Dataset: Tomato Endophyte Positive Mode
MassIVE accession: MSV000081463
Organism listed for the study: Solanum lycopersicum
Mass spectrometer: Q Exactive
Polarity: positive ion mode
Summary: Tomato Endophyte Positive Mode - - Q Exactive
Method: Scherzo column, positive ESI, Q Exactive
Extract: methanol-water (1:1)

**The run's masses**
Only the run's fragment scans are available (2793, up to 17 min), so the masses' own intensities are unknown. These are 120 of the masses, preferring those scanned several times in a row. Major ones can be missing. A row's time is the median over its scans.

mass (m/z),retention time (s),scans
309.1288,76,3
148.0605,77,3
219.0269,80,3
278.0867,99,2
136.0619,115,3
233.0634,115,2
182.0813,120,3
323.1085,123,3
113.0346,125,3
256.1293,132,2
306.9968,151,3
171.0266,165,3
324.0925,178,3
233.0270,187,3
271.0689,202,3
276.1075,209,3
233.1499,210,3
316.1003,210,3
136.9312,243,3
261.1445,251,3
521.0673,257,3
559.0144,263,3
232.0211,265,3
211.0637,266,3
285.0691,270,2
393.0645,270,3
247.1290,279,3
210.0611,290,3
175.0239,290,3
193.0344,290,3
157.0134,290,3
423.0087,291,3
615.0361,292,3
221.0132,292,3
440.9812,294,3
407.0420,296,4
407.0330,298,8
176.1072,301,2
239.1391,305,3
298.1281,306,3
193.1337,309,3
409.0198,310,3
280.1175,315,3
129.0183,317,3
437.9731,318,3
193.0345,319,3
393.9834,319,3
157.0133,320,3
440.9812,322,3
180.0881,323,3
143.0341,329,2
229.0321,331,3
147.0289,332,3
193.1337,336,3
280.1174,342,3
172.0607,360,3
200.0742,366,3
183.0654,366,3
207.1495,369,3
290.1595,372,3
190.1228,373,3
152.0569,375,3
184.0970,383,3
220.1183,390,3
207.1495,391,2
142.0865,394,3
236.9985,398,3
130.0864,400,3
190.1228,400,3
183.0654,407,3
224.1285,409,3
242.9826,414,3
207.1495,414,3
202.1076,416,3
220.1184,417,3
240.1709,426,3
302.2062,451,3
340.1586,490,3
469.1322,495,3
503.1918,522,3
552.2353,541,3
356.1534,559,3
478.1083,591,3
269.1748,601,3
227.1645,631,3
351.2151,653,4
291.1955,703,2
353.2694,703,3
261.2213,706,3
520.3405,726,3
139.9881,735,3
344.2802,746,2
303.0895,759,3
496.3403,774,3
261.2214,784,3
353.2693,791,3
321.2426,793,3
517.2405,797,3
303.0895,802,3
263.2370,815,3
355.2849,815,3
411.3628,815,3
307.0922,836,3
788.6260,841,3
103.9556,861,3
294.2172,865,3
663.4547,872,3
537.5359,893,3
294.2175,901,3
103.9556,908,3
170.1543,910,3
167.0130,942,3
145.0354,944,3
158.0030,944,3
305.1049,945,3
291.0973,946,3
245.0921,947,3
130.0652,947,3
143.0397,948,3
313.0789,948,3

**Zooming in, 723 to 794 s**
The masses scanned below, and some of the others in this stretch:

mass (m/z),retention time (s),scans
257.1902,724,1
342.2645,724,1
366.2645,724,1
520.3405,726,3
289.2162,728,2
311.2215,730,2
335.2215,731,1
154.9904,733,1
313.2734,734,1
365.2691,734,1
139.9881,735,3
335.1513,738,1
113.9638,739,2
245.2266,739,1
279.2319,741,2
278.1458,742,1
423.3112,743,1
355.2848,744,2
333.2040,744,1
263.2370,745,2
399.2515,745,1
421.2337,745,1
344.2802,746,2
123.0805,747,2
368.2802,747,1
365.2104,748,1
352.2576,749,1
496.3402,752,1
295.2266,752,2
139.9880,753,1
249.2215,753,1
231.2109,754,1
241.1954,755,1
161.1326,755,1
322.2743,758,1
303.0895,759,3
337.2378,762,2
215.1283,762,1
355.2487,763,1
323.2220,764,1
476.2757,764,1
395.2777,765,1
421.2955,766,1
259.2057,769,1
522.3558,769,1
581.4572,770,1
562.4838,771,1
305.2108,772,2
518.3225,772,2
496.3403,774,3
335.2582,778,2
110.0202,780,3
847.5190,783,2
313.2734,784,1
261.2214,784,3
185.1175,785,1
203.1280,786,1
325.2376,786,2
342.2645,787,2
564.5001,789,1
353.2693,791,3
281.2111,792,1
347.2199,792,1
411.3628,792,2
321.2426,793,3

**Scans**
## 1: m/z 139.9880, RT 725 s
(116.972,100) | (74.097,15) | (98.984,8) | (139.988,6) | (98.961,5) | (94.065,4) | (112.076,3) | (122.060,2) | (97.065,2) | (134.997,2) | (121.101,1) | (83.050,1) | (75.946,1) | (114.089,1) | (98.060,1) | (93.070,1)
Likely inorganic or metal-containing ion.

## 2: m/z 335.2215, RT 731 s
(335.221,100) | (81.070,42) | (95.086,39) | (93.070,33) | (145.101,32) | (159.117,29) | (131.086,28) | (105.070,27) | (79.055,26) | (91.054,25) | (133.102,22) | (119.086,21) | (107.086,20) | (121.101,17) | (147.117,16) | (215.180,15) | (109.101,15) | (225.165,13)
Likely formula C18H32O4 ([M+Na]+, ion C18H32NaO4+).
Annotated peaks:
79.055 C6H7+
81.070 C6H9+
91.054 C7H7+
93.070 C7H9+
95.086 C7H11+
105.070 C8H9+
107.086 C8H11+
109.101 C8H13+
119.086 C9H11+
121.101 C9H13+
131.086 C10H11+
133.102 C10H13+
145.101 C11H13+
147.117 C11H15+
159.117 C12H15+
215.180 C16H23+
225.165 C17H21+
335.221 precursor

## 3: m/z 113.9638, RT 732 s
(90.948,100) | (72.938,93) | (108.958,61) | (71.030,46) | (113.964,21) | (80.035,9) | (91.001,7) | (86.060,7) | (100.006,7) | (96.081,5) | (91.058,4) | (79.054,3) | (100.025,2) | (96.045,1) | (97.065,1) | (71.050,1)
Probably not a sample metabolite as such: iron adduct ion, FeC2H4NO+.

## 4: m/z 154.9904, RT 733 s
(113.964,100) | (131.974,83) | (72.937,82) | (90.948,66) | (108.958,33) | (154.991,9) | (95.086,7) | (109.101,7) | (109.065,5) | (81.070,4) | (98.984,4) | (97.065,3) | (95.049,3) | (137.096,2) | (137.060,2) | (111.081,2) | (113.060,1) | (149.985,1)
Likely inorganic or metal-containing ion.

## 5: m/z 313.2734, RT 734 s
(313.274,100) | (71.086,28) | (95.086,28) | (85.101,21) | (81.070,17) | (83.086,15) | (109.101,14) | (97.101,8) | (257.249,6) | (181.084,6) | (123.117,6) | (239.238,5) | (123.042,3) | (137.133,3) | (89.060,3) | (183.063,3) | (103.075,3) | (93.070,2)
Probably MG 16:0, C19H38O4, as [M+H-H2O]+.
Annotated peaks:
71.086 C5H11+
81.070 C6H9+
83.086 C6H11+
85.101 C6H13+
93.070 C7H9+
95.086 C7H11+
97.101 C7H13+
103.075 C5H11O2+
109.101 C8H13+
123.117 C9H15+
137.133 C10H17+
239.238 C16H31O+
257.249 C16H33O2+
313.274 precursor

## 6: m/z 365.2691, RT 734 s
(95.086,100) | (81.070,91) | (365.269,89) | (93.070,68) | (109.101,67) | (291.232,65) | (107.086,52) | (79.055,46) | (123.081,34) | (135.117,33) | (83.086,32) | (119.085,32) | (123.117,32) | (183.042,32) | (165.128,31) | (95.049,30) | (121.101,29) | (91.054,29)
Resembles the [M+H]+ spectrum of FA 18:4 (m/z 277.2162); the precursor differs by +C4H8O2. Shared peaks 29, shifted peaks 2. So [M+H]+ of C22H36O4. The scaffold is a hypothesis.
Annotated peaks:
79.055 C6H7+
81.070 C6H9+
83.086 C6H11+
91.054 C7H7+
93.070 C7H9+
95.049 C6H7O+
95.086 C7H11+
107.086 C8H11+
109.101 C8H13+
119.085 C9H11+
121.101 C9H13+
123.081 C8H11O+
123.117 C9H15+
135.117 C10H15+
165.128 C11H17O+
365.269 precursor

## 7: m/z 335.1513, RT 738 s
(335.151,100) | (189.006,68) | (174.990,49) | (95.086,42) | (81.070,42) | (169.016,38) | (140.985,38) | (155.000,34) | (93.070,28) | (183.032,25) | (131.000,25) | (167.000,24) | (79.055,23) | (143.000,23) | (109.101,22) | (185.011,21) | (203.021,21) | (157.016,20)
Small ions: 109.101 C8H13+, 95.086 C7H11+, 93.070 C7H9+, 81.070 C6H9+, 79.055 C6H7+.

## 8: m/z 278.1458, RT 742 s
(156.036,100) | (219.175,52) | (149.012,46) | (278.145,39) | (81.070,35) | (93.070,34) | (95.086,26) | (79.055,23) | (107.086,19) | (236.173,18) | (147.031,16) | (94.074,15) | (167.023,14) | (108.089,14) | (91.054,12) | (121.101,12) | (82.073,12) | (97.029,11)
Small ions: 121.101 C9H13+, 107.086 C8H11+, 97.029 C5H5O2+, 95.086 C7H11+, 93.070 C7H9+, 91.054 C7H7+.

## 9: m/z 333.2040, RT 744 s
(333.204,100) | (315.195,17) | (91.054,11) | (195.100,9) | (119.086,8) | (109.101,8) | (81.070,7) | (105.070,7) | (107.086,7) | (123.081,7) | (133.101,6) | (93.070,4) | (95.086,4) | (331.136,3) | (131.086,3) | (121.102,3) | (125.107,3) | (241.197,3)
Likely formula C18H30O4 ([M+Na]+, ion C18H30NaO4+).
Annotated peaks:
81.070 C6H9+
91.054 C7H7+
93.070 C7H9+
95.086 C7H11+
105.070 C8H9+
107.086 C8H11+
109.101 C8H13+
119.086 C9H11+
121.102 C9H13+
123.081 C8H11O+
131.086 C10H11+
133.101 C10H13+
195.100 C9H16NaO3+
241.197 C18H25+
333.204 precursor

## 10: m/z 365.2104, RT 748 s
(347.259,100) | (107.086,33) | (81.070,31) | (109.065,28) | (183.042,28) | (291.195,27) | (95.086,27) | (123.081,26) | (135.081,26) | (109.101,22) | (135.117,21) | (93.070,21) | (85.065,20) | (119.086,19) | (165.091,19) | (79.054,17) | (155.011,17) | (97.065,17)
Small ions: 135.117 C10H15+, 135.081 C9H11O+, 123.081 C8H11O+, 119.086 C9H11+, 109.101 C8H13+, 109.065 C7H9O+, 107.086 C8H11+, 97.065 C6H9O+, 95.086 C7H11+, 93.070 C7H9+, 85.065 C5H9O+, 81.070 C6H9+, 79.054 C6H7+.

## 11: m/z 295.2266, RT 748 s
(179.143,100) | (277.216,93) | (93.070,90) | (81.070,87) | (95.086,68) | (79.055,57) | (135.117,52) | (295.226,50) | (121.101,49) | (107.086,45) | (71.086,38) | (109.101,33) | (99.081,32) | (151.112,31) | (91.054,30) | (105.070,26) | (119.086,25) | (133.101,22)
A weak lead: FA 18:3;O, C18H30O3, [M+H]+.
Annotated peaks:
71.086 C5H11+
79.055 C6H7+
81.070 C6H9+
91.054 C7H7+
93.070 C7H9+
95.086 C7H11+
99.081 C6H11O+
105.070 C8H9+
107.086 C8H11+
109.101 C8H13+
119.086 C9H11+
121.101 C9H13+
133.101 C10H13+
135.117 C10H15+
151.112 C10H15O+
179.143 C12H19O+
277.216 C18H29O2+
295.226 precursor

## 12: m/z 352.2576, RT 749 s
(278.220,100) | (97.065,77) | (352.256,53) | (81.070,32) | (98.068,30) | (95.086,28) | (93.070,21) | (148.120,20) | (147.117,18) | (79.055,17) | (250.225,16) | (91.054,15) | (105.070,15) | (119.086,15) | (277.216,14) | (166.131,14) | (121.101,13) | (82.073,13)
Tentative composition C21H35O4+. What was isolated is the M+1 isotope of that ion.

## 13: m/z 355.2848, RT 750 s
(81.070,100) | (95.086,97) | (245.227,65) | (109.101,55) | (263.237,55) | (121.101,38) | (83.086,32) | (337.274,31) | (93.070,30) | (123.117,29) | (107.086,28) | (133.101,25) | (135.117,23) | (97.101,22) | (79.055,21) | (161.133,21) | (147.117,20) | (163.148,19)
Likely formula C21H38O4 ([M+H]+, ion C21H39O4+).
Annotated peaks:
79.055 C6H7+
81.070 C6H9+
83.086 C6H11+
93.070 C7H9+
95.086 C7H11+
97.101 C7H13+
107.086 C8H11+
109.101 C8H13+
121.101 C9H13+
123.117 C9H15+
133.101 C10H13+
135.117 C10H15+
147.117 C11H15+
161.133 C12H17+
163.148 C12H19+
245.227 C18H29+
263.237 C18H31O+
337.274 C21H37O3+

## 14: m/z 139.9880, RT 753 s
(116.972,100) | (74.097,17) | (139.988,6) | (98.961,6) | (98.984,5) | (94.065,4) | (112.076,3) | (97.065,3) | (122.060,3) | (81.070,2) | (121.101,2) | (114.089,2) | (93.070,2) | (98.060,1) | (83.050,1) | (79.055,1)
Likely inorganic or metal-containing ion.

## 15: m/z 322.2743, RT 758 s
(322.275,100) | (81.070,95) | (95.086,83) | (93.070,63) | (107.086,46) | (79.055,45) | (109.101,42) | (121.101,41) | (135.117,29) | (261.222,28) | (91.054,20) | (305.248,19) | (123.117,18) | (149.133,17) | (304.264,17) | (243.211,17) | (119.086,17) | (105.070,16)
A weak lead: NAE 18:3, C20H35NO2, [M+H]+.
Annotated peaks:
79.055 C6H7+
81.070 C6H9+
91.054 C7H7+
93.070 C7H9+
95.086 C7H11+
105.070 C8H9+
107.086 C8H11+
109.101 C8H13+
119.086 C9H11+
121.101 C9H13+
123.117 C9H15+
135.117 C10H15+
149.133 C11H17+
243.211 C18H27+
261.222 C18H29O+
304.264 C20H34NO+
305.248 C20H33O2+
322.275 precursor

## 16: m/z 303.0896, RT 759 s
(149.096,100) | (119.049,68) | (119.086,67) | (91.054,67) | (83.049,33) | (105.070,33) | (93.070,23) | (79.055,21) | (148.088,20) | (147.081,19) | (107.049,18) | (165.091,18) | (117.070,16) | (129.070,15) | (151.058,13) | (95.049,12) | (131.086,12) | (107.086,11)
Ranked ion formulas (unconfirmed): C13H19O6S+ 0.75; C16H16ClN2O2+ 0.24. If right, neutral C13H18O6S, [M+H]+. Under C13H19O6S+: assigned product ions: 165.091 C10H13O2+, 151.058 C9H11S+, 149.096 C10H13O+, 147.081 C10H11O+, 131.086 C10H11+, 129.070 C10H9+, 119.086 C9H11+, 119.049 C8H7O+, 117.070 C9H9+, 107.086 C8H11+, 107.049 C7H7O+, 105.070 C8H9+, 95.049 C6H7O+, 93.070 C7H9+, 91.054 C7H7+, 83.049 C5H7O+, 79.055 C6H7+.

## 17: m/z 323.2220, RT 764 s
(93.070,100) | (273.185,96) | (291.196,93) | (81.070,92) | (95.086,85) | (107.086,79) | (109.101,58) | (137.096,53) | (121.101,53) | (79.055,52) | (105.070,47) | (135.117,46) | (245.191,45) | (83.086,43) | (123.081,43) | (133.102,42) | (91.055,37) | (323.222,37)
A weak lead: FA 18:4;O2 methyl ester, C19H30O4, [M+H]+.
Annotated peaks:
79.055 C6H7+
81.070 C6H9+
83.086 C6H11+
91.055 C7H7+
93.070 C7H9+
95.086 C7H11+
105.070 C8H9+
107.086 C8H11+
109.101 C8H13+
121.101 C9H13+
123.081 C8H11O+
133.102 C10H13+
135.117 C10H15+
137.096 C9H13O+
245.191 C17H25O+
273.185 C18H25O2+
291.196 C18H27O3+
323.222 precursor

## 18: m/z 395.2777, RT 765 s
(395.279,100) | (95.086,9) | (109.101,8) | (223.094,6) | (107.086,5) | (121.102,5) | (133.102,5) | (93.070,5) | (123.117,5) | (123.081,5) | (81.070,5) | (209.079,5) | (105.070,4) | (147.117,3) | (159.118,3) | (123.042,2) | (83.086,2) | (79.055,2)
Small ions: 159.118 C12H15+, 147.117 C11H15+, 133.102 C10H13+, 123.117 C9H15+, 123.081 C8H11O+, 121.102 C9H13+, 109.101 C8H13+, 107.086 C8H11+, 105.070 C8H9+, 95.086 C7H11+, 93.070 C7H9+, 83.086 C6H11+, 81.070 C6H9+, 79.055 C6H7+.

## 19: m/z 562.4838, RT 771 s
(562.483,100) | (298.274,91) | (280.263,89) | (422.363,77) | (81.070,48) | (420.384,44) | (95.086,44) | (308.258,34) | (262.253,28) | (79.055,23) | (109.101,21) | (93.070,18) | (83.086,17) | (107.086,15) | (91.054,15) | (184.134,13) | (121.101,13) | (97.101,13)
Tentative composition C35H64NO4+.
Annotated peaks:
79.055 C6H7+
81.070 C6H9+
83.086 C6H11+
91.054 C7H7+
93.070 C7H9+
95.086 C7H11+
97.101 C7H13+
107.086 C8H11+
109.101 C8H13+
121.101 C9H13+
184.134 C10H18NO2+
262.253 C18H32N+
280.263 C18H34NO+
298.274 C18H36NO2+
308.258 C19H34NO2+
420.384 C27H50NO2+
422.363 C26H48NO3+
562.483 precursor

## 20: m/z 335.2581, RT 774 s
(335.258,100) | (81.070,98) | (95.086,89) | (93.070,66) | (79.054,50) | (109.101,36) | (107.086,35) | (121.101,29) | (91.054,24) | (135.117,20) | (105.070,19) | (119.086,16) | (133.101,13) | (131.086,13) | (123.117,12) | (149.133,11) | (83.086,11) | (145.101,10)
A weak lead: MG 18:3, C21H36O4, [M+H-H2O]+.
Annotated peaks:
79.054 C6H7+
81.070 C6H9+
83.086 C6H11+
91.054 C7H7+
93.070 C7H9+
95.086 C7H11+
105.070 C8H9+
107.086 C8H11+
109.101 C8H13+
119.086 C9H11+
121.101 C9H13+
123.117 C9H15+
131.086 C10H11+
133.101 C10H13+
135.117 C10H15+
145.101 C11H13+
149.133 C11H17+
335.258 precursor

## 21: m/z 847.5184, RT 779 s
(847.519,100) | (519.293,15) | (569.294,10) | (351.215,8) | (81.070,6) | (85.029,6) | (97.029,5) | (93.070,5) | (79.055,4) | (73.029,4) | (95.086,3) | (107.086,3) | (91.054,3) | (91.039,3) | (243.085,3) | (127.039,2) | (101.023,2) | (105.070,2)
Likely formula C45H76O13 ([M+Na]+, ion C45H76NaO13+).
Annotated peaks:
73.029 C3H5O2+
79.055 C6H7+
81.070 C6H9+
85.029 C4H5O2+
91.039 C3H7O3+
91.054 C7H7+
93.070 C7H9+
95.086 C7H11+
97.029 C5H5O2+
101.023 C4H5O3+
105.070 C8H9+
107.086 C8H11+
127.039 C6H7O3+
243.085 C9H16NaO6+
351.215 C18H32NaO5+
519.293 C27H44NaO8+
569.294 C27H46NaO11+
847.519 precursor

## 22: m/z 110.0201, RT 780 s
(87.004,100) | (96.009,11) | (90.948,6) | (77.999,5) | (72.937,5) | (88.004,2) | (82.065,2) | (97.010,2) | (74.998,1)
Likely inorganic or metal-containing ion.

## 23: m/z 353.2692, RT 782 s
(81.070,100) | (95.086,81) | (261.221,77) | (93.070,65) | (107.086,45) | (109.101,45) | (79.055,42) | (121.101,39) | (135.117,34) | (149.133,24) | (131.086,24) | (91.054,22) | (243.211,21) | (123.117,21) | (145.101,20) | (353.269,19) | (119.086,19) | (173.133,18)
A weak lead: MG 18:3, C21H36O4, [M+H]+.
Annotated peaks:
79.055 C6H7+
81.070 C6H9+
91.054 C7H7+
93.070 C7H9+
95.086 C7H11+
107.086 C8H11+
109.101 C8H13+
119.086 C9H11+
121.101 C9H13+
123.117 C9H15+
131.086 C10H11+
135.117 C10H15+
145.101 C11H13+
149.133 C11H17+
173.133 C13H17+
243.211 C18H27+
261.221 C18H29O+
353.269 precursor

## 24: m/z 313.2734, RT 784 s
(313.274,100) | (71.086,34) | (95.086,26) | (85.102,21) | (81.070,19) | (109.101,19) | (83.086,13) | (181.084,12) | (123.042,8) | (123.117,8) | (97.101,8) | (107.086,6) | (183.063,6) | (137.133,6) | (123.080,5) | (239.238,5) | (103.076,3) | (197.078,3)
Probably MG 16:0, C19H38O4, as [M+H-H2O]+.
Annotated peaks:
71.086 C5H11+
81.070 C6H9+
83.086 C6H11+
85.102 C6H13+
95.086 C7H11+
97.101 C7H13+
103.076 C5H11O2+
107.086 C8H11+
109.101 C8H13+
123.080 C8H11O+
123.117 C9H15+
137.133 C10H17+
239.238 C16H31O+
313.274 precursor

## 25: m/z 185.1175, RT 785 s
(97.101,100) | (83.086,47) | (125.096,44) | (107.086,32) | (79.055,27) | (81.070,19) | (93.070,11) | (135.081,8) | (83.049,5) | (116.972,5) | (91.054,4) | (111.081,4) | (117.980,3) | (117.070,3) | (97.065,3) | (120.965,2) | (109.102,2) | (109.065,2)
Tentatively COC(=O)CCCCCCCC(=O)O (C10H18O4, [M+H-H2O]+).
Candidates for C10H18O4 [M+H-H2O]+, with the chance of each:
COC(=O)CCCCCCCC(=O)O, p=0.60
Sebacic acid, O=C(O)CCCCCCCCC(=O)O, p=0.06
none of these, p=0.34
Annotated peaks:
79.055 C6H7+
81.070 C6H9+
83.049 C5H7O+
83.086 C6H11+
91.054 C7H7+
93.070 C7H9+
97.101 C7H13+
107.086 C8H11+
125.096 C8H13O+
135.081 C9H11O+

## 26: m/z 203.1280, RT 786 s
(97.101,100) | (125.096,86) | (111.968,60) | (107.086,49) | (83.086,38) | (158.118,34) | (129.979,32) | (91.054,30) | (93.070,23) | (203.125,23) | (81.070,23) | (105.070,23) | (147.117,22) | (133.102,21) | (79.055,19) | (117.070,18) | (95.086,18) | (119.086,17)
Appears at about the same time as scan 25, and together they fit one molecule, C10H18O4, as [M+H-H2O]+ there and [M+H]+ here. The ion is then C10H19O4+.
Candidates for C10H18O4 [M+H]+, with the chance of each:
COC(=O)CCCCCCCC(=O)O, p=0.30
Sebacic acid, O=C(O)CCCCCCCCC(=O)O, p=0.15
none of these, p=0.55
Annotated peaks:
79.055 C6H7+
81.070 C6H9+
83.086 C6H11+
91.054 C7H7+
93.070 C7H9+
95.086 C7H11+
97.101 C7H13+
105.070 C8H9+
107.086 C8H11+
117.070 C9H9+
119.086 C9H11+
125.096 C8H13O+

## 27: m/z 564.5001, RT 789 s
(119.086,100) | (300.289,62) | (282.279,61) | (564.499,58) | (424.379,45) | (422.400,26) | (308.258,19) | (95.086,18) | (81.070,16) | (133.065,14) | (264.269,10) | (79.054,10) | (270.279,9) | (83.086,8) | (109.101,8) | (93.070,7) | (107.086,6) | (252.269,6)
Tentative composition C35H66NO4+.
Annotated peaks:
79.054 C6H7+
81.070 C6H9+
83.086 C6H11+
93.070 C7H9+
95.086 C7H11+
107.086 C8H11+
109.101 C8H13+
119.086 C9H11+
133.065 C9H9O+
252.269 C17H34N+
264.269 C18H34N+
270.279 C17H36NO+
282.279 C18H36NO+
300.289 C18H38NO2+
308.258 C19H34NO2+
422.400 C27H52NO2+
424.379 C26H50NO3+
564.499 precursor

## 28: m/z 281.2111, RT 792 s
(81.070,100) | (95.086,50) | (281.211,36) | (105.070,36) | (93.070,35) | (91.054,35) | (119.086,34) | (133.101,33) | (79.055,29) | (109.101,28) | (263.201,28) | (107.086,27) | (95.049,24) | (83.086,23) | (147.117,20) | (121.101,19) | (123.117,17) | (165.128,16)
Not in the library, but it fragments like 8-[3-oxo-2-[(E)-pent-2-enyl]cyclopenten-1-yl]octanoic acid (CCC=CCC1=C(CCCCCCCC(=O)O)CCC1=O) offset by -12.0000 = -C. (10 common, 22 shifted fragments) Ion C17H29O3+, neutral C17H28O3. Treat the relationship as a lead only.
Annotated peaks:
79.055 C6H7+
81.070 C6H9+
83.086 C6H11+
91.054 C7H7+
93.070 C7H9+
95.049 C6H7O+
95.086 C7H11+
105.070 C8H9+
107.086 C8H11+
109.101 C8H13+
119.086 C9H11+
121.101 C9H13+
123.117 C9H15+
133.101 C10H13+
147.117 C11H15+
165.128 C11H17O+
263.201 C17H27O2+
281.211 precursor

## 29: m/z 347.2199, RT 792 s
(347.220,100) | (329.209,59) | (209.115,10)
Tentative composition C19H32NaO4+.
Annotated peaks:
209.115 C10H18NaO3+
329.209 C19H30NaO3+
347.220 precursor

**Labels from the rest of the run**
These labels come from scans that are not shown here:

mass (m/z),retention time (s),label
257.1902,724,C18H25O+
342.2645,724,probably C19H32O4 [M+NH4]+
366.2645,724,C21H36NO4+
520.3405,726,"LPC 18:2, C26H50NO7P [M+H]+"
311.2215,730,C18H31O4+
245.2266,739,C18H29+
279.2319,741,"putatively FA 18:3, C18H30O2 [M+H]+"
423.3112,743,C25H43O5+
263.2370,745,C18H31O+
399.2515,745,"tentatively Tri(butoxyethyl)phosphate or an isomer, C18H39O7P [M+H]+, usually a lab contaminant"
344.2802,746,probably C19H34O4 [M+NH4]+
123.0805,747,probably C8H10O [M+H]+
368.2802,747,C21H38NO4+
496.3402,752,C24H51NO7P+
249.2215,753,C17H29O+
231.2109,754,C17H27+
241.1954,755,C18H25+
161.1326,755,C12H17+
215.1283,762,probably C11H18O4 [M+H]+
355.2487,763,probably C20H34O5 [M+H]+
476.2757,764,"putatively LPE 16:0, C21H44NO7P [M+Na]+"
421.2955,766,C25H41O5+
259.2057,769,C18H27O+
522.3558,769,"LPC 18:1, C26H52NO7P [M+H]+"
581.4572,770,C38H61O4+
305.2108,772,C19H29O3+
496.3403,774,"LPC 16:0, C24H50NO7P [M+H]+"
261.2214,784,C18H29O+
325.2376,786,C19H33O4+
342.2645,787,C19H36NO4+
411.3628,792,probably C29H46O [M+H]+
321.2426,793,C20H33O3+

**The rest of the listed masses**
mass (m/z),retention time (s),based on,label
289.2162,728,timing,probably [M+H-2H2O]+ of the molecule that gives 342.2645 (C19H32O4)
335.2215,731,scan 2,probably C18H32O4 [M+Na]+
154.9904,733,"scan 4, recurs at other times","probably an inorganic or metal-containing ion (perhaps background, or a peak's tail)"
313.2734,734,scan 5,"likely MG 16:0, C19H38O4 [M+H-H2O]+"
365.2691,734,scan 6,probably C22H36O4 [M+H]+
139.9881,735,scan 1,probably an inorganic or metal-containing ion
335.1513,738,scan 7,unknown
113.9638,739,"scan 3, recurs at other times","probably an iron adduct ion (perhaps background, or a peak's tail)"
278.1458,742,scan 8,unknown
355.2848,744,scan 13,probably C21H38O4 [M+H]+
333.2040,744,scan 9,probably C18H30O4 [M+Na]+
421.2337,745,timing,"probably [M+Na]+ of the molecule that gives 399.2515 (tentatively Tri(butoxyethyl)phosphate or an isomer), usually a lab contaminant"
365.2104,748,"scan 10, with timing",probably [M+K]+ of the molecule that gives 344.2802 (C19H34O4)
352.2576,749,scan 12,perhaps an isotope peak of C21H35O4+
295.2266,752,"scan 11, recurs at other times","tentatively FA 18:3;O, C18H30O3 [M+H]+ (perhaps background, or a peak's tail)"
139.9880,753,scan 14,probably an inorganic or metal-containing ion
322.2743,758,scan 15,"tentatively NAE 18:3, C20H35NO2 [M+H]+"
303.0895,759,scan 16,unknown
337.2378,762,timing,probably [M+H-H2O]+ of the molecule that gives 355.2487 (C20H34O5)
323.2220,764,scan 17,"tentatively FA 18:4;O2 methyl ester, C19H30O4 [M+H]+"
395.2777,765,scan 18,unknown
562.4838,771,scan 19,tentatively C35H64NO4+
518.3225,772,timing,probably [M+Na]+ of the molecule that gives 496.3403 (LPC 16:0)
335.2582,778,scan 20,"tentatively MG 18:3, C21H36O4 [M+H-H2O]+"
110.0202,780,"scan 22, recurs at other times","probably an inorganic or metal-containing ion (perhaps background, or a peak's tail)"
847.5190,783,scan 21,probably C45H76O13 [M+Na]+
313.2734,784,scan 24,"likely MG 16:0, C19H38O4 [M+H-H2O]+"
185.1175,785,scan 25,"tentatively COC(=O)CCCCCCCC(=O)O, C10H18O4 [M+H-H2O]+"
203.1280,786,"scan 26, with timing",probably [M+H]+ of the molecule that gives 185.1175 (tentatively COC(=O)CCCCCCCC(=O)O)
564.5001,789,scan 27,tentatively C35H66NO4+
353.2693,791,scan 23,"tentatively MG 18:3, C21H36O4 [M+H]+"
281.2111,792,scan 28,C17H29O3+
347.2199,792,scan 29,tentatively C19H32NaO4+

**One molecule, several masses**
- At 724 s, 2 masses probably come from one molecule, C19H32O4: 342.2645 [M+NH4]+ and 289.2162 [M+H-2H2O]+.
- At 745 s, 2 masses probably come from one molecule, tentatively Tri(butoxyethyl)phosphate or an isomer (C18H39O7P), usually a lab contaminant: 399.2515 [M+H]+ and 421.2337 [M+Na]+.
- At 746 s, 2 masses probably come from one molecule, C19H34O4: 344.2802 [M+NH4]+ and 365.2104 [M+K]+.
- At 763 s, 2 masses probably come from one molecule, C20H34O5: 355.2487 [M+H]+ and 337.2378 [M+H-H2O]+.
- At 774 s, 2 masses probably come from one molecule, LPC 16:0 (C24H50NO7P): 496.3403 [M+H]+ and 518.3225 [M+Na]+.
- At 785 s, 2 masses probably come from one molecule, tentatively COC(=O)CCCCCCCC(=O)O (C10H18O4): 185.1175 [M+H-H2O]+ and 203.1280 [M+H]+.